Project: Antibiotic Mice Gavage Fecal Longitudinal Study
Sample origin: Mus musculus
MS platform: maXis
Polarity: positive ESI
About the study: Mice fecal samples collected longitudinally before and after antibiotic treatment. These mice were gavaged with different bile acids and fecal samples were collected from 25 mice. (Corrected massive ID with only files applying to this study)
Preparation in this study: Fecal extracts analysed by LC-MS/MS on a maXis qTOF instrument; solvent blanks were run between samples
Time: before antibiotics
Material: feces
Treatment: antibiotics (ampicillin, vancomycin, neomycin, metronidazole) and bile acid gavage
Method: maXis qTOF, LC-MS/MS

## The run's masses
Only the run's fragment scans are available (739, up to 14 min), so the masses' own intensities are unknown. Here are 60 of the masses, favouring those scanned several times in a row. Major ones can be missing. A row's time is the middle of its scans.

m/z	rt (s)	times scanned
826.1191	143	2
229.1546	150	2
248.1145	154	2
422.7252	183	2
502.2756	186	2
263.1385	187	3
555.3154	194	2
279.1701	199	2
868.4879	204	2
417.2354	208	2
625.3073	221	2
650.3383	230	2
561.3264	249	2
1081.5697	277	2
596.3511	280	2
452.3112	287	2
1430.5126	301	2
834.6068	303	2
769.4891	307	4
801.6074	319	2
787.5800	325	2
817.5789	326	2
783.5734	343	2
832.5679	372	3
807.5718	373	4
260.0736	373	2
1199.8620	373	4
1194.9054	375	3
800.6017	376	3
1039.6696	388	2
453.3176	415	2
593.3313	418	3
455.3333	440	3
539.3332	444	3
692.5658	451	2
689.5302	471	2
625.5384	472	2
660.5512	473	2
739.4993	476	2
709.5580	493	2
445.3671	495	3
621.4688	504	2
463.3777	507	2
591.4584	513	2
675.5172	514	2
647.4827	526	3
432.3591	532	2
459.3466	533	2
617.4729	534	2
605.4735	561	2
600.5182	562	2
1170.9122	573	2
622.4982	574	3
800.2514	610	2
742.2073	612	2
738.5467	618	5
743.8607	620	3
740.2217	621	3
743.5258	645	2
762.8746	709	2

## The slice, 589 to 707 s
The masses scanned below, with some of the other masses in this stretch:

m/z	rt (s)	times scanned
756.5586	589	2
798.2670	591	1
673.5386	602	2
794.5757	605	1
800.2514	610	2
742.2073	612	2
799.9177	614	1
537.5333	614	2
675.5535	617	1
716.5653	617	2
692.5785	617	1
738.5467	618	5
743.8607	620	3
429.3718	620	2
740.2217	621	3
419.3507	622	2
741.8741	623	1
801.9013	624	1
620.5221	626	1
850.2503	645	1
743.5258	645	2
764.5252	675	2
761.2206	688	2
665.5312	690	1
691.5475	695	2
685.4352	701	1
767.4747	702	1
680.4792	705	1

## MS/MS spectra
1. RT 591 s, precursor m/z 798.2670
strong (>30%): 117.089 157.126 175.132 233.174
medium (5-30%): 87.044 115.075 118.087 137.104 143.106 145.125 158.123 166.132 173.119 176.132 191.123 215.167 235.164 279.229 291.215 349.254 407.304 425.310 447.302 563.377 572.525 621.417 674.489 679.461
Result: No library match. No formula scored well. By mass alone: 87.044 C4H7O2+.

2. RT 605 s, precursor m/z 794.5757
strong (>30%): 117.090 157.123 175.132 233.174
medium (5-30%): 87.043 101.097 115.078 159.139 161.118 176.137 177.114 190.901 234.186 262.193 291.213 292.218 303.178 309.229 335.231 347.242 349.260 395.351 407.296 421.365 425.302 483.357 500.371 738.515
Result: Best ion formula, uncertain: C45H80NO10+.
Peak assignments:
738.515 = C41H72NO10+ (C4H8 lost)
483.357 = C27H49NO6+•
407.296 = C28H39O2+
395.351 = C25H47O3+
349.260 = C18H37O6+
347.242 = C18H35O6+
309.229 = C18H31NO3+•
292.218 = C22H28+•
234.186 = C15H24NO+
233.174 = C12H25O4+
175.132 = C9H19O3+
157.123 = C9H17O2+
117.090 = C6H13O2+
87.043 = C4H7O2+

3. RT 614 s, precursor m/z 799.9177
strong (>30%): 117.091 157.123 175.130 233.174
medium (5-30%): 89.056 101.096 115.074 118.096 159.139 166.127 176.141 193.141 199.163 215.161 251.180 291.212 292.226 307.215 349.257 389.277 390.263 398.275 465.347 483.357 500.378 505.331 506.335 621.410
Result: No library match. No formula scored well. By mass alone: 157.123 C9H17O2+, 117.091 C6H13O2+, 101.096 C6H13O+.

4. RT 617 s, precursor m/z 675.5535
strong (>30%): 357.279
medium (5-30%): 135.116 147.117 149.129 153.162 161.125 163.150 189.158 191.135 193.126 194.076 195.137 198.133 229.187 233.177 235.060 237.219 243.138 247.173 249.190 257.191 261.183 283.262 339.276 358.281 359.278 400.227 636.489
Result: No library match. No formula scored well. By mass alone: 147.117 C11H15+, 135.116 C10H15+.

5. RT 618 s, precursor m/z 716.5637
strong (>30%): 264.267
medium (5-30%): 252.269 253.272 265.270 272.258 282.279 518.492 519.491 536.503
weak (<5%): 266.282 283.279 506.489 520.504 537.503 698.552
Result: Likely formula C40H77NO9 ([M+H]+, ion C40H78NO9+). Likely class: Sphingolipids.
Peak assignments:
698.552 = C40H76NO8+ (H2O lost)
536.503 = C34H66NO3+
519.491 = C38H63+
518.492 = C34H64NO2+
282.279 = C18H36NO+
272.258 = C16H34NO2+
264.267 = C18H34N+
252.269 = C17H34N+

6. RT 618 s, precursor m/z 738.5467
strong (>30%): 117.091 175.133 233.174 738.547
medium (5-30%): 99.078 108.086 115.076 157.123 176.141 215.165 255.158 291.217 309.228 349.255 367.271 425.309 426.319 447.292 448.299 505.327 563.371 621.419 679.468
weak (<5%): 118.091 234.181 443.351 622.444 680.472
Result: Comes out with scan 5, and the two masses fit one molecule, C40H77NO9, as [M+H]+ there and [M+Na]+ here. Likely the lipid HexCer 34:1;O3 (C40H77NO9, [M+Na]+). This ion alone may not settle the call.
Peak assignments:
738.547 = C40H77NNaO9+ precursor
680.472 = C36H67NNaO9+ (C4H10 lost)
447.292 = C21H44NaO8+
443.351 = C27H48NaO3+
426.319 = C22H45NNaO5+
425.309 = C21H45O8+
309.228 = C15H33O6+
291.217 = C15H31O5+
255.158 = C14H23O4+
233.174 = C12H25O4+
215.165 = C12H23O3+
176.141 = C10H19NNa+
175.133 = C9H19O3+
157.123 = C9H17O2+
117.091 = C6H13O2+

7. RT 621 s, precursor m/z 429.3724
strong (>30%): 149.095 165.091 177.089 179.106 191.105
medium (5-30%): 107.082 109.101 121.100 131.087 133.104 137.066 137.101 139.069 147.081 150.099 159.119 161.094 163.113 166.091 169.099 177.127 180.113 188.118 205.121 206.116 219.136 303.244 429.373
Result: The ion is C29H49O2+.
Peak assignments:
429.373 = C29H49O2+ precursor
179.106 = C11H15O2+
177.127 = C12H17O+
165.091 = C10H13O2+
149.095 = C10H13O+
147.081 = C10H11O+
121.100 = C9H13+
109.101 = C8H13+

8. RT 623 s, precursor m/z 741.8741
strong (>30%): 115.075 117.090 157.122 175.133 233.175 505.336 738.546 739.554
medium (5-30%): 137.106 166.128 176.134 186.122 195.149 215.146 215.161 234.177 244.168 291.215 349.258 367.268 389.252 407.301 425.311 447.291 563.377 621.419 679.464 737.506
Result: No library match. No formula scored well. By mass alone: 157.122 C9H17O2+, 137.106 C8H13N2+.

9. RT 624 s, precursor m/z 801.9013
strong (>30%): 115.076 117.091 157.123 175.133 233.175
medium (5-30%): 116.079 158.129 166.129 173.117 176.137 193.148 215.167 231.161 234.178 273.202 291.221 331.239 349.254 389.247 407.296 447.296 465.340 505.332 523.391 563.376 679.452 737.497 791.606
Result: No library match. No formula scored well. By mass alone: 117.091 C6H13O2+, 115.076 C6H11O2+.

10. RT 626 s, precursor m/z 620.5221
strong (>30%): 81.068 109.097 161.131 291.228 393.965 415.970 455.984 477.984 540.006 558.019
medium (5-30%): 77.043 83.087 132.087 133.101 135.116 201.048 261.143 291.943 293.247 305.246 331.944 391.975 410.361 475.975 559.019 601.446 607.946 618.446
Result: Best ion formula, uncertain: C38H70NO5+. Much of the strong signal is not assigned to this ion.

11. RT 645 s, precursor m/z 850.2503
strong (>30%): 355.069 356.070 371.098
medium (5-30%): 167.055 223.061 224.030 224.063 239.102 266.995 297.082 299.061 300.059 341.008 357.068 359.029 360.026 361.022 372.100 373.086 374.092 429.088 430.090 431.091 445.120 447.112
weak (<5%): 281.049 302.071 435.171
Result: Reads as siloxane background ion.

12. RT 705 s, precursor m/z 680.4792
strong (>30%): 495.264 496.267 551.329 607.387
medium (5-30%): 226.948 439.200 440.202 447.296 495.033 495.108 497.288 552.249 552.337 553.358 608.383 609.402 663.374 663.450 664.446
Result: Best ion formula, uncertain: C42H67NO4P+. Likely class: Organic phosphoric acids and derivatives.
Peak assignments:
664.446 = C41H63NO4P+ (CH4 lost)
663.450 = C42H64O4P+ (NH3 lost)
608.383 = C37H55NO4P+ (C5H12 lost)
607.387 = C38H56O4P+ (C4H11N lost)
552.337 = C34H49O4P+•
551.329 = C34H48O4P+
495.264 = C30H40O4P+

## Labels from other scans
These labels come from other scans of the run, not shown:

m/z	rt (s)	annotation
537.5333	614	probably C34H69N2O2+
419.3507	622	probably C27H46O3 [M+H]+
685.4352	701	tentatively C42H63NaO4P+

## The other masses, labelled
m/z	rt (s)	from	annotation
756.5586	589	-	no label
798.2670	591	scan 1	no label
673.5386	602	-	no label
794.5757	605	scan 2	tentatively C45H80NO10+
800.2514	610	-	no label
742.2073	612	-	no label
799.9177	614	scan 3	no label
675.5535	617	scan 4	no label
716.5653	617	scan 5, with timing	probably [M+H]+ of the molecule that gives 738.5467 (likely HexCer 34:1;O3)
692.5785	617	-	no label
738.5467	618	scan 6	likely HexCer 34:1;O3, C40H77NO9 [M+Na]+
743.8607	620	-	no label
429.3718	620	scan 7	C29H49O2+
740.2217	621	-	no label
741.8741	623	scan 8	no label
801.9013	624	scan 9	no label
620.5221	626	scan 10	tentatively C38H70NO5+ (the spectrum may be mixed)
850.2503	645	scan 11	probably a siloxane background ion
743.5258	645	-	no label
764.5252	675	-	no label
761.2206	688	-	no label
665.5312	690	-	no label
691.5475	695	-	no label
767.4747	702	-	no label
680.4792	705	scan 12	tentatively C42H67NO4P+

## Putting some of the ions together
- At 618 s, 2 masses probably come from one molecule, likely HexCer 34:1;O3 (C40H77NO9): 738.5467 [M+Na]+ and 716.5653 [M+H]+.